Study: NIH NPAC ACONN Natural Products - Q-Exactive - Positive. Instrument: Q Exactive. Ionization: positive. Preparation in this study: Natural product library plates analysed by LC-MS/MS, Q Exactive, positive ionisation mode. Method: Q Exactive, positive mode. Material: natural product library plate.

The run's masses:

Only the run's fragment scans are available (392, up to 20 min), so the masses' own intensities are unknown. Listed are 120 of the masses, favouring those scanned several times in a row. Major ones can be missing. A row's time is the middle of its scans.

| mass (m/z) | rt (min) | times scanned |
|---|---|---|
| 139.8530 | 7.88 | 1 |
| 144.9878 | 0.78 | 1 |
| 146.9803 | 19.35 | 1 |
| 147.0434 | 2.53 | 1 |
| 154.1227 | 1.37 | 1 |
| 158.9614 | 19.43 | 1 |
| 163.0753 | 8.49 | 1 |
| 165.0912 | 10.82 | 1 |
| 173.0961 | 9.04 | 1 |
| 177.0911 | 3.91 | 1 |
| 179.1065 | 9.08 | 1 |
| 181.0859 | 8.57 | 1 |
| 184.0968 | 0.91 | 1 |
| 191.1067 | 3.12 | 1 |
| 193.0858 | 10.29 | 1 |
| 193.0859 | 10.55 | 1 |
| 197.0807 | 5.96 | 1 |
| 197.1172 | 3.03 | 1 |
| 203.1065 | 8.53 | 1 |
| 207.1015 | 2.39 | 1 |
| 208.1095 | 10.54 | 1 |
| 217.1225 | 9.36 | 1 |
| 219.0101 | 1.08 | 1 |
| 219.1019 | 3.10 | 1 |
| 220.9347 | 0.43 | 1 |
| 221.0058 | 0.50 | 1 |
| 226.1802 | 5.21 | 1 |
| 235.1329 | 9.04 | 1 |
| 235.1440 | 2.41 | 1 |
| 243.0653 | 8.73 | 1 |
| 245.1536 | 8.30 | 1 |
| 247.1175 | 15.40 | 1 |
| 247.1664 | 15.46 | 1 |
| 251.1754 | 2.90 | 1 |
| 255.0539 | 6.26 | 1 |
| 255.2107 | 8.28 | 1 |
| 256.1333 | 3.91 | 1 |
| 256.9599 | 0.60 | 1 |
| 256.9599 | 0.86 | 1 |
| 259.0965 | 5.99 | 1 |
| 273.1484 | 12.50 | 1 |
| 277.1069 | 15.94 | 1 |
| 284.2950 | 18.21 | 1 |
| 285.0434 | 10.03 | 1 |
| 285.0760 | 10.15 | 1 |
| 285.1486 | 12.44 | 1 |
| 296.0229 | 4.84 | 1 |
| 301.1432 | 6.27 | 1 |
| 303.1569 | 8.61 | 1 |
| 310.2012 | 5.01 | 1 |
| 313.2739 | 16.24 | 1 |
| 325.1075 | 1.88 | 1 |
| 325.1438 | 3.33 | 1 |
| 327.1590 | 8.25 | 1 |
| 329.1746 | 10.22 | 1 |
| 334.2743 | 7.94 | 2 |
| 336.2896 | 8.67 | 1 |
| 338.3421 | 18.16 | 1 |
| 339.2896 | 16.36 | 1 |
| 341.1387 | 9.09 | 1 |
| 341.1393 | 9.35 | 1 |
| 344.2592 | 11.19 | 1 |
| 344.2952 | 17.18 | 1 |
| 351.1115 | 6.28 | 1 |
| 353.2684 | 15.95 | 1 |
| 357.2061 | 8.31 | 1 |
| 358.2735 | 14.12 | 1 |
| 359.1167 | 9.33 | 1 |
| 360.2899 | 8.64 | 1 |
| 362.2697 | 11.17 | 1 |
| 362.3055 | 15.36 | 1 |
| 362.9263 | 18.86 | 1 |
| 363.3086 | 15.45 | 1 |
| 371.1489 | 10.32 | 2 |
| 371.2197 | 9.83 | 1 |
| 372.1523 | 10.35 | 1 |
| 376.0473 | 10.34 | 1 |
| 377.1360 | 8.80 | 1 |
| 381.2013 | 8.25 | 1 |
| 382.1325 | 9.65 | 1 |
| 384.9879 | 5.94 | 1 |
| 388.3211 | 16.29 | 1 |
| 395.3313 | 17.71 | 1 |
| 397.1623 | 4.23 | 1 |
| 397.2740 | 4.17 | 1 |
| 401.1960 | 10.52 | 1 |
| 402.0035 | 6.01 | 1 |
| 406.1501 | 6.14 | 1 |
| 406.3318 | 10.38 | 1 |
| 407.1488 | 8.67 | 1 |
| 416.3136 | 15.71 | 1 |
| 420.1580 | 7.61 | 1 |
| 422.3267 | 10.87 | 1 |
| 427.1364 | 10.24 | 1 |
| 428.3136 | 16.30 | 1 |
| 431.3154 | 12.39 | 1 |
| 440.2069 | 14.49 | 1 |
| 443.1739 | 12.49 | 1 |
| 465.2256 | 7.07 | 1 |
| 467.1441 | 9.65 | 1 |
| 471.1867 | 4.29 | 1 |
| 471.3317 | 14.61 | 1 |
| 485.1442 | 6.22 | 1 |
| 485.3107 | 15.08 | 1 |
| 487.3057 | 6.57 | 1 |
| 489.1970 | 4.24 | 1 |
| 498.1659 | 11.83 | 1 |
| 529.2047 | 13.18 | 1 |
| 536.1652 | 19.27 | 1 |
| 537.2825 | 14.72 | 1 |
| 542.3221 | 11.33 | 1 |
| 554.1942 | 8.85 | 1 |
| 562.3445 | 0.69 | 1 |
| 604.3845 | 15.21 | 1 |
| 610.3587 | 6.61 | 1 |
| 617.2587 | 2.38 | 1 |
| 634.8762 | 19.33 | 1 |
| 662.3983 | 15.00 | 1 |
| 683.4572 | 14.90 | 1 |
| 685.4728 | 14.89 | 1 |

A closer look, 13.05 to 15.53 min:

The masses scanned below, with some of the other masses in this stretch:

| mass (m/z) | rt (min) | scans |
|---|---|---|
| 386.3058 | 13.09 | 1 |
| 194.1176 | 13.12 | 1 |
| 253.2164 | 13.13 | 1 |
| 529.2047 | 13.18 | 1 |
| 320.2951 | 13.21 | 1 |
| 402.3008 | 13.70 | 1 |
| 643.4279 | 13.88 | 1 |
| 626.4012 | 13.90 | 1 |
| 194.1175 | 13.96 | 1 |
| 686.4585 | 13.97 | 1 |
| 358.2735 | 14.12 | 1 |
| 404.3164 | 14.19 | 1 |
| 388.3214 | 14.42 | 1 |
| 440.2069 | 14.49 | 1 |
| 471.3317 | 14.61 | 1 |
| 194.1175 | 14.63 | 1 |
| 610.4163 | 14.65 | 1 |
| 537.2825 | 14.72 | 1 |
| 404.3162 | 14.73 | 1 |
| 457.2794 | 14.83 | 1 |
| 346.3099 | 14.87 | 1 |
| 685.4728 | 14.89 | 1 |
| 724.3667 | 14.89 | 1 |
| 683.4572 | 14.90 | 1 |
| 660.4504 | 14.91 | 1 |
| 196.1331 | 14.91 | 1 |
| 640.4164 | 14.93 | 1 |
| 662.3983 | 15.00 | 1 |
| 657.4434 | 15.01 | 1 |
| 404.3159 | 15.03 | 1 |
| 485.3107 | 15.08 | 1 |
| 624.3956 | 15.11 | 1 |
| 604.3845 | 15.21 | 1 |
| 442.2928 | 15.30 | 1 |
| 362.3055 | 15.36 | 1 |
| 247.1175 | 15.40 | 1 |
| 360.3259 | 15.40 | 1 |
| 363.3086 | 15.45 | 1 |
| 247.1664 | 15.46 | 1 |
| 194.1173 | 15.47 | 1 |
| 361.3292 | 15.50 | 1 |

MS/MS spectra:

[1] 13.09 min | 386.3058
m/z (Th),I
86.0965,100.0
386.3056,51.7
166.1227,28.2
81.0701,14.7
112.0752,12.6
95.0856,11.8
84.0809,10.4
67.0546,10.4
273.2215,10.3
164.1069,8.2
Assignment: Composition C25H40NO2+; not identified further.
Peak formulas, by exact mass: 386.3056 = C25H40NO2+ (precursor); 273.2215 = C19H29O+; 166.1227 = C10H16NO+; 164.1069 = C10H14NO+; 112.0752 = C6H10NO+; 95.0856 = C7H11+; 86.0965 = C5H12N+; 84.0809 = C5H10N+; 81.0701 = C6H9+; 67.0546 = C5H7+

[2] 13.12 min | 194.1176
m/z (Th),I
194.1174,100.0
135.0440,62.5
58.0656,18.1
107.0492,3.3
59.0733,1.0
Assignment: [M]+ of C11H16NO2; best candidate, uncertain: (4-carboxyphenyl)methyl-trimethylazanium, C[N+](C)(C)Cc1ccc(C(=O)O)cc1.
Peak formulas, by exact mass: 194.1174 = C11H16NO2+ (precursor); 135.0440 = C8H7O2+ (loss of C3H9N); 107.0492 = C7H7O+ (loss of C4H9NO); 58.0656 = C3H8N+
Chance of each structure for C11H16NO2 [M]+: 58% (4-carboxyphenyl)methyl-trimethylazanium, C[N+](C)(C)Cc1ccc(C(=O)O)cc1; 6% (3-carboxyphenyl)methyl-trimethylazanium, C[N+](C)(C)Cc1cccc(C(=O)O)c1; 36% other

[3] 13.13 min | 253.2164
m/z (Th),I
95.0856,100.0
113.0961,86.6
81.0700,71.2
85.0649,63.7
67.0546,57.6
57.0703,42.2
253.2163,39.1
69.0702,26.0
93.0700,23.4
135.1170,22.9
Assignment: [M+H-H2O]+ of C16H30O3; best candidate, uncertain: 10-keto palmitic acid, CCCCCCC(=O)CCCCCCCCC(=O)O.
Peak formulas, by exact mass: 253.2163 = C16H29O2+ (precursor); 135.1170 = C10H15+; 113.0961 = C7H13O+; 95.0856 = C7H11+; 93.0700 = C7H9+; 85.0649 = C5H9O+; 81.0700 = C6H9+; 69.0702 = C5H9+; 67.0546 = C5H7+; 57.0703 = C4H9+
Chance of each structure for C16H30O3 [M+H-H2O]+: 55% 10-keto palmitic acid, CCCCCCC(=O)CCCCCCCCC(=O)O; 45% other

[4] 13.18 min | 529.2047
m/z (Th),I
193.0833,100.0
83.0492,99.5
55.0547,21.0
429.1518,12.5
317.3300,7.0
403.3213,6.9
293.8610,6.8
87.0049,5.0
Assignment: Likely Neohelmanthicin A, CC=C(C)C(=O)OC(c1cc(OC)c2c(c1)OCO2)C(C)OC(=O)C(C)(O)C(C)OC(=O)C(C)=CC (C26H34O10, [M+Na]+). Likely class: Benzodioxoles.
Peak formulas, by exact mass: 429.1518 = C21H26NaO8+; 193.0833 = C9H14NaO3+; 87.0049 = CH4NaO3+; 83.0492 = C5H7O+; 55.0547 = C4H7+
Chance of each structure for C26H34O10 [M+Na]+: 71% Neohelmanthicin A, CC=C(C)C(=O)OC(c1cc(OC)c2c(c1)OCO2)C(C)OC(=O)C(C)(O)C(C)OC(=O)C(C)=CC; 3% CC=C(C)C(=O)OC(c1cc(OC)c2c(c1)OCO2)C(C)OC(=O)C(C)(OC(=O)C(C)=CC)C(C)O; 26% other

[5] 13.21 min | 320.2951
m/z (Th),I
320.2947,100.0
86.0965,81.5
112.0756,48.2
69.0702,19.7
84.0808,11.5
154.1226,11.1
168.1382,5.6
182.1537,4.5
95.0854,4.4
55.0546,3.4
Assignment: Tentatively the lipid FA 16:2 amide of piperidine (C21H37NO, [M+H]+).
Peak formulas, by exact mass: 320.2947 = C21H38NO+ (precursor); 182.1537 = C11H20NO+; 168.1382 = C10H18NO+; 154.1226 = C9H16NO+; 112.0756 = C6H10NO+; 95.0854 = C7H11+; 86.0965 = C5H12N+; 84.0808 = C5H10N+; 69.0702 = C5H9+; 55.0546 = C4H7+

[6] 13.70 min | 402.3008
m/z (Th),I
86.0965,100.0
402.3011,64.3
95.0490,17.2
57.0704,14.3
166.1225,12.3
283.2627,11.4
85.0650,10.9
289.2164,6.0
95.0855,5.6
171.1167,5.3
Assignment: Tentative composition C25H40NO3+.
Peak formulas, by exact mass: 402.3011 = C25H40NO3+ (precursor); 289.2164 = C19H29O2+; 283.2627 = C18H35O2+; 171.1167 = C13H15+; 166.1225 = C10H16NO+; 95.0855 = C7H11+; 95.0490 = C6H7O+; 86.0965 = C5H12N+; 85.0650 = C5H9O+; 57.0704 = C4H9+

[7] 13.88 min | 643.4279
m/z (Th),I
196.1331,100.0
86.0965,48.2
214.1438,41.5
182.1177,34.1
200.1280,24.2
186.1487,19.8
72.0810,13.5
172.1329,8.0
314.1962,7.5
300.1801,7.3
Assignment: Tentatively CCC1OC(=O)C(C(C)C)N(C)C(=O)C(C(C)C)OC(=O)C(C(C)C)N(C)C(=O)C(C(C)C)OC(=O)C(C(C)C)N(C)C1=O or a related isomer (C32H55N3O9, [M+NH4]+). Likely class: Peptidomimetics.
Peak formulas, by exact mass: 314.1962 = C16H28NO5+; 300.1801 = C15H26NO5+; 214.1438 = C11H20NO3+; 200.1280 = C10H18NO3+; 196.1331 = C11H18NO2+; 186.1487 = C10H20NO2+; 182.1177 = C10H16NO2+; 172.1329 = C9H18NO2+; 86.0965 = C5H12N+; 72.0810 = C4H10N+
Chance of each structure for C32H55N3O9 [M+NH4]+: 19% CCC1OC(=O)C(C(C)C)N(C)C(=O)C(C(C)C)OC(=O)C(C(C)C)N(C)C(=O)C(C(C)C)OC(=O)C(C(C)C)N(C)C1=O; 16% enniatin B2, CC(C)C1NC(=O)C(C(C)C)OC(=O)C(C(C)C)N(C)C(=O)C(C(C)C)OC(=O)C(C(C)C)N(C)C(=O)C(C(C)C)OC1=O; 10% enniatin K1, CCC1C(=O)OC(C(C)C)C(=O)N(C)C(C(C)C)C(=O)OC(C(C)C)C(=O)N(C)C(C(C)C)C(=O)OC(C(C)C)C(=O)N1C; 55% other

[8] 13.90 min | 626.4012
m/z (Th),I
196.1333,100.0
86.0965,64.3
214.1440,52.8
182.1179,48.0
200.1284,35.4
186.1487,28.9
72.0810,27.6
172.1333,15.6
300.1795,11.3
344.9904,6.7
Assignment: Comes out with scan 7, and the two masses fit one molecule, C32H55N3O9, as [M+NH4]+ there and [M+H]+ here. Tentatively CCC1OC(=O)C(C(C)C)N(C)C(=O)C(C(C)C)OC(=O)C(C(C)C)N(C)C(=O)C(C(C)C)OC(=O)C(C(C)C)N(C)C1=O or a related isomer (C32H55N3O9, [M+H]+). Likely class: Peptidomimetics.
Peak formulas, by exact mass: 214.1440 = C11H20NO3+; 200.1284 = C10H18NO3+; 196.1333 = C11H18NO2+; 186.1487 = C10H20NO2+; 182.1179 = C10H16NO2+; 172.1333 = C9H18NO2+; 86.0965 = C5H12N+; 72.0810 = C4H10N+
Chance of each structure for C32H55N3O9 [M+H]+: 11% CCC1OC(=O)C(C(C)C)N(C)C(=O)C(C(C)C)OC(=O)C(C(C)C)N(C)C(=O)C(C(C)C)OC(=O)C(C(C)C)N(C)C1=O; 8% enniatin K1, CCC1C(=O)OC(C(C)C)C(=O)N(C)C(C(C)C)C(=O)OC(C(C)C)C(=O)N(C)C(C(C)C)C(=O)OC(C(C)C)C(=O)N1C; 6% enniatin B2, CC(C)C1NC(=O)C(C(C)C)OC(=O)C(C(C)C)N(C)C(=O)C(C(C)C)OC(=O)C(C(C)C)N(C)C(=O)C(C(C)C)OC1=O; 75% other

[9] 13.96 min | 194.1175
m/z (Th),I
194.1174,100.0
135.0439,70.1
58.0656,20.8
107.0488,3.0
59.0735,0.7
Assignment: [M]+ of C11H16NO2; best candidate, uncertain: (4-carboxyphenyl)methyl-trimethylazanium, C[N+](C)(C)Cc1ccc(C(=O)O)cc1.
Peak formulas, by exact mass: 194.1174 = C11H16NO2+ (precursor); 135.0439 = C8H7O2+ (loss of C3H9N); 107.0488 = C7H7O+ (loss of C4H9NO); 58.0656 = C3H8N+
Chance of each structure for C11H16NO2 [M]+: 58% (4-carboxyphenyl)methyl-trimethylazanium, C[N+](C)(C)Cc1ccc(C(=O)O)cc1; 6% (3-carboxyphenyl)methyl-trimethylazanium, C[N+](C)(C)Cc1cccc(C(=O)O)c1; 36% other

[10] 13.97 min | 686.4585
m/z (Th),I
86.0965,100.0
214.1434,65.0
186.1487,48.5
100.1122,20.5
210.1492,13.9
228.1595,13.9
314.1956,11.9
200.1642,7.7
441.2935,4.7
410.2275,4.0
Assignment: C35H64N3O10+; most likely C35H63N3O10 as [M+H]+. No structure assigned. Likely class: Peptidomimetics.
Peak formulas, by exact mass: 314.1956 = C16H28NO5+; 228.1595 = C12H22NO3+; 214.1434 = C11H20NO3+; 210.1492 = C12H20NO2+; 200.1642 = C11H22NO2+; 186.1487 = C10H20NO2+; 100.1122 = C6H14N+; 86.0965 = C5H12N+

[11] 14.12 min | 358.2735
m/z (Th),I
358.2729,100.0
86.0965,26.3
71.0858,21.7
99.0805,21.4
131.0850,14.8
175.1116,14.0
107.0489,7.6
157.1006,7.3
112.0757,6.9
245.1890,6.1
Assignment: Low-mass fragments fit 112.0757 C6H10NO+, 107.0489 C7H7O+, 99.0805 C6H11O+, 86.0965 C5H12N+, 71.0858 C5H11+. Commonly read as 86.0965 (leucine or isoleucine immonium), though other structures fit. Ranked ion formulas (unconfirmed): C23H36NO2+, score 0.37. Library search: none.

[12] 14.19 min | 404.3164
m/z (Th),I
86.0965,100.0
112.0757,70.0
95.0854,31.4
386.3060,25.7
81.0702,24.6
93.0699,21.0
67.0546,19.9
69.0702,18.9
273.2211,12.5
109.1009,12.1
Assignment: Composition C25H42NO3+; not identified further.
Peak formulas, by exact mass: 386.3060 = C25H40NO2+ (loss of H2O); 273.2211 = C19H29O+; 112.0757 = C6H10NO+; 109.1009 = C8H13+; 95.0854 = C7H11+; 93.0699 = C7H9+; 86.0965 = C5H12N+; 81.0702 = C6H9+; 69.0702 = C5H9+; 67.0546 = C5H7+

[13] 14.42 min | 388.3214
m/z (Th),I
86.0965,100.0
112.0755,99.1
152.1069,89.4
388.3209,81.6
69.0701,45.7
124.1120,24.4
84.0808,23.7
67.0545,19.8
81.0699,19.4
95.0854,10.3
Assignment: Composition C25H42NO2+; not identified further.
Peak formulas, by exact mass: 388.3209 = C25H42NO2+ (precursor); 152.1069 = C9H14NO+; 124.1120 = C8H14N+; 112.0755 = C6H10NO+; 95.0854 = C7H11+; 86.0965 = C5H12N+; 84.0808 = C5H10N+; 81.0699 = C6H9+; 69.0701 = C5H9+; 67.0545 = C5H7+

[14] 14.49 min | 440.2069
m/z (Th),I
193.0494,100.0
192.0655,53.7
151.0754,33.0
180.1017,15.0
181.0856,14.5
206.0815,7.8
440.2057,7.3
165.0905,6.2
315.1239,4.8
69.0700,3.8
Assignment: Tentative composition C25H30NO6+.
Peak formulas, by exact mass: 440.2057 = C25H30NO6+ (precursor); 206.0815 = C11H12NO3+; 193.0494 = C10H9O4+; 192.0655 = C10H10NO3+; 181.0856 = C10H13O3+; 180.1017 = C10H14NO2+; 165.0905 = C10H13O2+; 151.0754 = C9H11O2+

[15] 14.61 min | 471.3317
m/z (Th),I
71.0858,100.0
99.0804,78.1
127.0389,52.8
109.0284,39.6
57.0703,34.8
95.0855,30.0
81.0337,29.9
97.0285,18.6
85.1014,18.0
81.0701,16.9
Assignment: Low-mass fragments fit 127.0389 C6H7O3+, 109.0284 C6H5O2+, 99.0804 C6H11O+, 97.0285 C5H5O2+, 95.0855 C7H11+, 85.1014 C6H13+, 81.0701 C6H9+, 81.0337 C5H5O+, 71.0858 C5H11+, 57.0703 C4H9+. Formula: undetermined. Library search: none.

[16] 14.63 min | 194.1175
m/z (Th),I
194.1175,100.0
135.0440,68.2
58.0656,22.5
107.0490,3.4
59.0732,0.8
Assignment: [M]+ of C11H16NO2; best candidate, uncertain: (4-carboxyphenyl)methyl-trimethylazanium, C[N+](C)(C)Cc1ccc(C(=O)O)cc1.
Peak formulas, by exact mass: 194.1175 = C11H16NO2+ (precursor); 135.0440 = C8H7O2+ (loss of C3H9N); 107.0490 = C7H7O+ (loss of C4H9NO); 58.0656 = C3H8N+
Chance of each structure for C11H16NO2 [M]+: 58% (4-carboxyphenyl)methyl-trimethylazanium, C[N+](C)(C)Cc1ccc(C(=O)O)cc1; 6% (3-carboxyphenyl)methyl-trimethylazanium, C[N+](C)(C)Cc1cccc(C(=O)O)c1; 36% other

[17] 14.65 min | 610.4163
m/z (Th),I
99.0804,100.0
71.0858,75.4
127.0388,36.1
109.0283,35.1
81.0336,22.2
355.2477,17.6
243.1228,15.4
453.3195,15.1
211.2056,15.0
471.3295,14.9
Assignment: Low-mass fragments fit 127.0388 C6H7O3+, 109.0283 C6H5O2+, 99.0804 C6H11O+, 81.0336 C5H5O+, 71.0858 C5H11+. Formula: undetermined. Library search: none.

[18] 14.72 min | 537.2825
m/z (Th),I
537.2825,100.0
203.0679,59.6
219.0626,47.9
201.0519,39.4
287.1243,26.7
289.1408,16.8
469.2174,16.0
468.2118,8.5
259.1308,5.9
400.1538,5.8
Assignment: Tentative composition C30H42NaO7+.
Peak formulas, by exact mass: 537.2825 = C30H42NaO7+ (precursor); 468.2118 = C25H33NaO7+•; 289.1408 = C15H22NaO4+; 259.1308 = C14H20NaO3+; 219.0626 = C10H12NaO4+; 203.0679 = C10H12NaO3+; 201.0519 = C10H10NaO3+

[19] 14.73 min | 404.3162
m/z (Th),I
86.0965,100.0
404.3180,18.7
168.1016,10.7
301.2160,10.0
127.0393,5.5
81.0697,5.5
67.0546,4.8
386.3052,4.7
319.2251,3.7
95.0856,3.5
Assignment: Composition C25H42NO3+; not identified further.
Peak formulas, by exact mass: 404.3180 = C25H42NO3+ (precursor); 386.3052 = C25H40NO2+ (loss of H2O); 301.2160 = C20H29O2+; 168.1016 = C9H14NO2+; 127.0393 = C6H7O3+; 86.0965 = C5H12N+; 81.0697 = C6H9+; 67.0546 = C5H7+

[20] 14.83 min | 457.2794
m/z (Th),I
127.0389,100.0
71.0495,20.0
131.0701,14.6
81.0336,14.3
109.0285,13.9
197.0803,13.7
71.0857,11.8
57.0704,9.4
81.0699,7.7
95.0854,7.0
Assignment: C24H41O8+; most likely C24H42O9 as [M+H-H2O]+. No structure assigned. Likely class: Saccharolipids.
Peak formulas, by exact mass: 197.0803 = C10H13O4+; 131.0701 = C6H11O3+; 127.0389 = C6H7O3+; 109.0285 = C6H5O2+; 95.0854 = C7H11+; 81.0699 = C6H9+; 81.0336 = C5H5O+; 71.0857 = C5H11+; 71.0495 = C4H7O+; 57.0704 = C4H9+
Chance of each structure for C24H42O9 [M+H-H2O]+: 8% CCCCCCCCCC(=O)OC1C(OC(=O)C(C)C)C(O)OC(CO)C1OC(=O)C(C)C; 3% CC(C)CCCCCCC(=O)OC1C(OC(=O)C(C)C)C(O)OC(CO)C1OC(=O)C(C)C; 89% other

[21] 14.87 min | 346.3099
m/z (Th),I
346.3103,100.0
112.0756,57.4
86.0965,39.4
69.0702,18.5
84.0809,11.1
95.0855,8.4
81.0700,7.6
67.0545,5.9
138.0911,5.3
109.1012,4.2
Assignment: C23H40NO+; most likely C23H39NO as [M+H]+. No structure assigned. Likely class: Piperidines.
Peak formulas, by exact mass: 346.3103 = C23H40NO+ (precursor); 138.0911 = C8H12NO+; 112.0756 = C6H10NO+; 109.1012 = C8H13+; 95.0855 = C7H11+; 86.0965 = C5H12N+; 84.0809 = C5H10N+; 81.0700 = C6H9+; 69.0702 = C5H9+; 67.0545 = C5H7+

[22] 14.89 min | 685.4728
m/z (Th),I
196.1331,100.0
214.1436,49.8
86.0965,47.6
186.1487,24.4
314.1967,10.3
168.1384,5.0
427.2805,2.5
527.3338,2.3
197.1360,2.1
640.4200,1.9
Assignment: Tentatively Enniatin I, CCC(C)C1OC(=O)C(C(C)C)N(C)C(=O)C(C(C)C)OC(=O)C(C(C)C)N(C)C(=O)C(C(C)CC)OC(=O)C(C(C)C)N(C)C1=O or a related isomer (C35H61N3O9, [M+NH4]+). Likely class: Peptidomimetics.
Peak formulas, by exact mass: 314.1967 = C16H28NO5+; 214.1436 = C11H20NO3+; 196.1331 = C11H18NO2+; 186.1487 = C10H20NO2+; 168.1384 = C10H18NO+; 86.0965 = C5H12N+

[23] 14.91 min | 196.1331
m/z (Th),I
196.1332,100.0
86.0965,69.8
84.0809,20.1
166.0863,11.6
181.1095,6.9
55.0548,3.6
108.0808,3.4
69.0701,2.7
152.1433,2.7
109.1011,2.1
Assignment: Composition C11H18NO2+; not identified further.
Peak formulas, by exact mass: 196.1332 = C11H18NO2+ (precursor); 166.0863 = C9H12NO2+ (loss of C2H6); 108.0808 = C7H10N+ (loss of C4H8O2); 86.0965 = C5H12N+; 84.0809 = C5H10N+; 55.0548 = C4H7+

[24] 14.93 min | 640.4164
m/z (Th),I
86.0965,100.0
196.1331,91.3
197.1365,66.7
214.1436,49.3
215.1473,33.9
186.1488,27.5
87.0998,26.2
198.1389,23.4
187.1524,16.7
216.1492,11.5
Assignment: C33H57N3O9, seen as [M+H]+. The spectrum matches Enniatin B, CC(C)C1OC(=O)C(C(C)C)N(C)C(=O)C(C(C)C)OC(=O)C(C(C)C)N(C)C(=O)C(C(C)C)OC(=O)C(C(C)C)N(C)C1=O (MSI level 2). Class: Organic acids and derivatives / Peptidomimetics.
Peak formulas, by exact mass: 214.1436 = C11H20NO3+; 196.1331 = C11H18NO2+; 186.1488 = C10H20NO2+; 86.0965 = C5H12N+

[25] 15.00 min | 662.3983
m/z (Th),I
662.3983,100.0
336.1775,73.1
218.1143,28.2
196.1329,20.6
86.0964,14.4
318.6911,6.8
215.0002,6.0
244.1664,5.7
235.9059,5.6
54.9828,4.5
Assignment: Appears at about the same time as scan 24, and together they fit one molecule, C33H57N3O9, as [M+H]+ there and [M+Na]+ here. [M+Na]+, C33H57N3O9, CC(C)C1OC(=O)C(C(C)C)N(C)C(=O)C(C(C)C)OC(=O)C(C(C)C)N(C)C(=O)C(C(C)C)OC(=O)C(C(C)C)N(C)C1=O, Enniatin B [level 2]. Class: Peptidomimetics.
Peak formulas, by exact mass: 662.3983 = C33H57N3NaO9+ (precursor); 196.1329 = C11H18NO2+; 86.0964 = C5H12N+

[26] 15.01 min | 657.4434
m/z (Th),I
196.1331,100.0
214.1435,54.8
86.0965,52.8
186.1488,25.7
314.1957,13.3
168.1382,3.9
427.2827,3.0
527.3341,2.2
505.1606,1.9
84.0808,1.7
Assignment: [M+NH4]+ of Enniatin B (C33H57N3O9); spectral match. CC(C)C1OC(=O)C(C(C)C)N(C)C(=O)C(C(C)C)OC(=O)C(C(C)C)N(C)C(=O)C(C(C)C)OC(=O)C(C(C)C)N(C)C1=O. Class: Organic acids and derivatives > Peptidomimetics.
Peak formulas, by exact mass: 527.3341 = C27H47N2O8+; 314.1957 = C16H28NO5+; 214.1435 = C11H20NO3+; 196.1331 = C11H18NO2+; 186.1488 = C10H20NO2+; 168.1382 = C10H18NO+; 86.0965 = C5H12N+; 84.0808 = C5H10N+

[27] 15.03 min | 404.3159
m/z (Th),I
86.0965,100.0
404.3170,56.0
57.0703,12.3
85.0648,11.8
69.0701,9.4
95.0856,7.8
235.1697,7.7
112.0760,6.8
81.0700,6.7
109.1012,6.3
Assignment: Composition C25H42NO3+; not identified further.
Peak formulas, by exact mass: 404.3170 = C25H42NO3+ (precursor); 235.1697 = C15H23O2+; 112.0760 = C6H10NO+; 109.1012 = C8H13+; 95.0856 = C7H11+; 86.0965 = C5H12N+; 85.0648 = C5H9O+; 81.0700 = C6H9+; 69.0701 = C5H9+; 57.0703 = C4H9+

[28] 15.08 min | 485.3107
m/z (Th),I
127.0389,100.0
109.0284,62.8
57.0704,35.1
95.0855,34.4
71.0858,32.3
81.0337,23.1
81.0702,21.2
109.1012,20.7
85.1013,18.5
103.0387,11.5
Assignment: Composition C26H45O8+; not identified further.
Peak formulas, by exact mass: 127.0389 = C6H7O3+; 109.1012 = C8H13+; 109.0284 = C6H5O2+; 103.0387 = C4H7O3+; 95.0855 = C7H11+; 85.1013 = C6H13+; 81.0702 = C6H9+; 81.0337 = C5H5O+; 71.0858 = C5H11+; 57.0704 = C4H9+

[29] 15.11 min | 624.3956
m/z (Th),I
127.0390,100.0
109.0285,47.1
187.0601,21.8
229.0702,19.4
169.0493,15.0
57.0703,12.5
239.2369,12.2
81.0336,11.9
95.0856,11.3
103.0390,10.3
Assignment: Tentatively CCCCCCCCCCCCCCCC(=O)OC1C(O)C(COC(C)=O)OC(OCC(O)C(O)CO)C1OC(C)=O or a related isomer (C30H54O12, [M+NH4]+). Likely class: Saccharolipids.
Peak formulas, by exact mass: 239.2369 = C16H31O+; 229.0702 = C10H13O6+; 187.0601 = C8H11O5+; 169.0493 = C8H9O4+; 127.0390 = C6H7O3+; 109.0285 = C6H5O2+; 103.0390 = C4H7O3+; 95.0856 = C7H11+; 81.0336 = C5H5O+; 57.0703 = C4H9+
Chance of each structure for C30H54O12 [M+NH4]+: 9% CCCCCCCCCCCCCCCC(=O)OC1C(O)C(COC(C)=O)OC(OCC(O)C(O)CO)C1OC(C)=O; 3% CCCCCCCCCCCCCCCC(=O)OC1C(OC(C)=O)C(CO)OC(OCC(O)C(O)CO)C1OC(C)=O (in silico); 88% other

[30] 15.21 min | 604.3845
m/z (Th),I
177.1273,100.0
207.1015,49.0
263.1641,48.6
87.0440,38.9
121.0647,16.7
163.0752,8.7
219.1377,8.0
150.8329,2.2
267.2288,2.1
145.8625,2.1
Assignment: Likely Cc1cc(CCC(=O)OCCOCCOCCOC(=O)CCc2cc(C)c(O)c(C(C)(C)C)c2)cc(C(C)(C)C)c1O (C34H50O8, [M+NH4]+). Likely class: Benzene and substituted derivatives.
Peak formulas, by exact mass: 263.1641 = C16H23O3+; 219.1377 = C14H19O2+; 207.1015 = C12H15O3+; 177.1273 = C12H17O+; 163.0752 = C10H11O2+; 121.0647 = C8H9O+; 87.0440 = C4H7O2+
Chance of each structure for C34H50O8 [M+NH4]+: 76% Cc1cc(CCC(=O)OCCOCCOCCOC(=O)CCc2cc(C)c(O)c(C(C)(C)C)c2)cc(C(C)(C)C)c1O; 24% other

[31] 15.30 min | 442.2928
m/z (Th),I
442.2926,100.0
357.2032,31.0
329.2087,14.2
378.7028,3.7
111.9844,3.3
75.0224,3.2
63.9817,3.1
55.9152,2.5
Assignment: Ranked ion formulas (unconfirmed): C20H45NO7P+, score 0.26. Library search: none.

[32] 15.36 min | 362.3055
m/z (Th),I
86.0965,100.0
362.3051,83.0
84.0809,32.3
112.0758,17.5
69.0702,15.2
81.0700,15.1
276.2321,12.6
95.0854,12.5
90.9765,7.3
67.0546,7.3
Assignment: Composition C23H40NO2+; not identified further.
Peak formulas, by exact mass: 362.3051 = C23H40NO2+ (precursor); 276.2321 = C18H30NO+ (loss of C5H10O); 112.0758 = C6H10NO+; 95.0854 = C7H11+; 86.0965 = C5H12N+; 84.0809 = C5H10N+; 81.0700 = C6H9+; 69.0702 = C5H9+; 67.0546 = C5H7+

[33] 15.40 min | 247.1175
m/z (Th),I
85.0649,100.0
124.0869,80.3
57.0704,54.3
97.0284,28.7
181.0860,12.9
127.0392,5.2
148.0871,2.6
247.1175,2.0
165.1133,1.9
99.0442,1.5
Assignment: Precursor loses C6H10O5 to 85.0649. Low-mass fragments fit 127.0392 C6H7O3+, 124.0869 C6H10N3+, 97.0284 C5H5O2+, 85.0649 C5H9O+, 57.0704 C4H9+. Formula: undetermined. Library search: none.

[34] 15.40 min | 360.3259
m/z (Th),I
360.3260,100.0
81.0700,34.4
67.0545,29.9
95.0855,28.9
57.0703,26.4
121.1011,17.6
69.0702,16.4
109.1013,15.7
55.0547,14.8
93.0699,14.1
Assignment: C24H42NO+; most likely C24H41NO as [M+H]+. No structure assigned.
Peak formulas, by exact mass: 360.3260 = C24H42NO+ (precursor); 121.1011 = C9H13+; 109.1013 = C8H13+; 95.0855 = C7H11+; 93.0699 = C7H9+; 81.0700 = C6H9+; 69.0702 = C5H9+; 67.0545 = C5H7+; 57.0703 = C4H9+; 55.0547 = C4H7+

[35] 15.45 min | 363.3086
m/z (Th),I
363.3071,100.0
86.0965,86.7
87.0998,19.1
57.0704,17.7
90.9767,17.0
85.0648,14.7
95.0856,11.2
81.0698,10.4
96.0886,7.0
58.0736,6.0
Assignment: Low-mass fragments fit 95.0856 C7H11+, 86.0965 C5H12N+, 85.0648 C5H9O+, 81.0698 C6H9+. Commonly read as 86.0965 (leucine or isoleucine immonium), though other structures fit. Formula: undetermined. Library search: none.

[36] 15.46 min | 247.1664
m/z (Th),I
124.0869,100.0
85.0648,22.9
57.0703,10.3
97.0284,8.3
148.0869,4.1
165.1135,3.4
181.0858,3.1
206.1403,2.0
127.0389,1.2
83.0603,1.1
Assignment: Tentative composition C12H19N6+. This spectrum alone may not be enough to confirm it.
Peak formulas, by exact mass: 148.0869 = C8H10N3+ (loss of C4H9N3); 124.0869 = C6H10N3+; 57.0703 = C4H9+

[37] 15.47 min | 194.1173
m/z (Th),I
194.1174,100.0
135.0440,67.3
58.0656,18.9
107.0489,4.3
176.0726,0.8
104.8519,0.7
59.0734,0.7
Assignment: [M]+ of C11H16NO2; best candidate, uncertain: (4-carboxyphenyl)methyl-trimethylazanium, C[N+](C)(C)Cc1ccc(C(=O)O)cc1.
Peak formulas, by exact mass: 194.1174 = C11H16NO2+ (precursor); 135.0440 = C8H7O2+ (loss of C3H9N); 107.0489 = C7H7O+ (loss of C4H9NO); 58.0656 = C3H8N+
Chance of each structure for C11H16NO2 [M]+: 58% (4-carboxyphenyl)methyl-trimethylazanium, C[N+](C)(C)Cc1ccc(C(=O)O)cc1; 6% (3-carboxyphenyl)methyl-trimethylazanium, C[N+](C)(C)Cc1cccc(C(=O)O)c1; 36% other

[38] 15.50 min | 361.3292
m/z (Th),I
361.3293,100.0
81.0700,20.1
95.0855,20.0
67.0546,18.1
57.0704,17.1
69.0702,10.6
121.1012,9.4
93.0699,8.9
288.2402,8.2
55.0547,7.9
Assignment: Low-mass fragments fit 121.1012 C9H13+, 95.0855 C7H11+, 93.0699 C7H9+, 81.0700 C6H9+, 69.0702 C5H9+, 67.0546 C5H7+, 57.0704 C4H9+. Formula: undetermined. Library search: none.

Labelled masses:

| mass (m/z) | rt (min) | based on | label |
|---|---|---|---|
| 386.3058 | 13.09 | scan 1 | C25H40NO2+ |
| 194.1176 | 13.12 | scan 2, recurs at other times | tentatively (4-carboxyphenyl)methyl-trimethylazanium, C11H16NO2 [M]+, usually a lab contaminant (perhaps background, or a peak's tail) |
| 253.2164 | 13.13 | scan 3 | tentatively 10-keto palmitic acid, C16H30O3 [M+H-H2O]+ |
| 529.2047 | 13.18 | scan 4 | likely Neohelmanthicin A, C26H34O10 [M+Na]+ |
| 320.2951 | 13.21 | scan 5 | tentatively FA 16:2 amide of piperidine, C21H37NO [M+H]+ |
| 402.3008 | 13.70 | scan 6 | tentatively C25H40NO3+ |
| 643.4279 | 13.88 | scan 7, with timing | probably [M+NH4]+ of the molecule that gives 626.4012 (C32H55N3O9) |
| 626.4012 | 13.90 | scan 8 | tentatively CCC1OC(=O)C(C(C)C)N(C)C(=O)C(C(C)C)OC(=O)C(C(C)C)N(C)C(=O)C(C(C)C)OC(=O)C(C(C)C)N(C)C1=O or an isomer, C32H55N3O9 [M+H]+ |
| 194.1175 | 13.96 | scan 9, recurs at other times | tentatively (4-carboxyphenyl)methyl-trimethylazanium, C11H16NO2 [M]+, usually a lab contaminant (perhaps background, or a peak's tail) |
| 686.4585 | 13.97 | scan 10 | probably C35H63N3O10 [M+H]+ |
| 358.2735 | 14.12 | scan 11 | unlabelled |
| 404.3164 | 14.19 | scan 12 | C25H42NO3+ |
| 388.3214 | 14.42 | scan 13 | C25H42NO2+ |
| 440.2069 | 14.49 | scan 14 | tentatively C25H30NO6+ |
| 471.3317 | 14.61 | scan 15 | unlabelled |
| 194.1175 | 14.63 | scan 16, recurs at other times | tentatively (4-carboxyphenyl)methyl-trimethylazanium, C11H16NO2 [M]+, usually a lab contaminant (perhaps background, or a peak's tail) |
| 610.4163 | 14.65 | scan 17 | unlabelled |
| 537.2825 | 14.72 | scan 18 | tentatively C30H42NaO7+ |
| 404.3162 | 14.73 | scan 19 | C25H42NO3+ |
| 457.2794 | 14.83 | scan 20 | probably C24H42O9 [M+H-H2O]+ |
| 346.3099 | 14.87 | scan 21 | probably C23H39NO [M+H]+ |
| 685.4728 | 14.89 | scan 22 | tentatively Enniatin I or an isomer, C35H61N3O9 [M+NH4]+ |
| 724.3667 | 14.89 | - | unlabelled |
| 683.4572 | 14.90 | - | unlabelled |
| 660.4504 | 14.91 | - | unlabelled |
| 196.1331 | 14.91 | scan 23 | C11H18NO2+ |
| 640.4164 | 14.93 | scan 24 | putatively Enniatin B, C33H57N3O9 [M+H]+ |
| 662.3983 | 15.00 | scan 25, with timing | probably [M+Na]+ of the molecule that gives 640.4164 (putatively Enniatin B) |
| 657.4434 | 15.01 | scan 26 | putatively Enniatin B, C33H57N3O9 [M+NH4]+ |
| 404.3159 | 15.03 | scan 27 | C25H42NO3+ |
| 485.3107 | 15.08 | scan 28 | C26H45O8+ |
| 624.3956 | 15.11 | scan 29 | tentatively CCCCCCCCCCCCCCCC(=O)OC1C(O)C(COC(C)=O)OC(OCC(O)C(O)CO)C1OC(C)=O or an isomer, C30H54O12 [M+NH4]+ |
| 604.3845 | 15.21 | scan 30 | likely Cc1cc(CCC(=O)OCCOCCOCCOC(=O)CCc2cc(C)c(O)c(C(C)(C)C)c2)cc(C(C)(C)C)c1O, C34H50O8 [M+NH4]+, usually a lab contaminant |
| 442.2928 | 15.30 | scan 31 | unlabelled |
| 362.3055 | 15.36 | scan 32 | C23H40NO2+ |
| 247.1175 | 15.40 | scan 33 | unlabelled |
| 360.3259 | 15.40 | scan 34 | probably C24H41NO [M+H]+ |
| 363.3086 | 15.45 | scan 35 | unlabelled |
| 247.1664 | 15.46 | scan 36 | tentatively C12H19N6+ |
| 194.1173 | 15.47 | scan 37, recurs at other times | tentatively (4-carboxyphenyl)methyl-trimethylazanium, C11H16NO2 [M]+, usually a lab contaminant (perhaps background, or a peak's tail) |
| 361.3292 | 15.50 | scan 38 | unlabelled |

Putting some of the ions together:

- At 13.90 min, 2 masses probably come from one molecule, tentatively CCC1OC(=O)C(C(C)C)N(C)C(=O)C(C(C)C)OC(=O)C(C(C)C)N(C)C(=O)C(C(C)C)OC(=O)C(C(C)C)N(C)C1=O or an isomer (C32H55N3O9): 626.4012 [M+H]+ and 643.4279 [M+NH4]+.
- At 14.93 min, 2 masses probably come from one molecule, putatively Enniatin B (C33H57N3O9): 640.4164 [M+H]+ and 662.3983 [M+Na]+.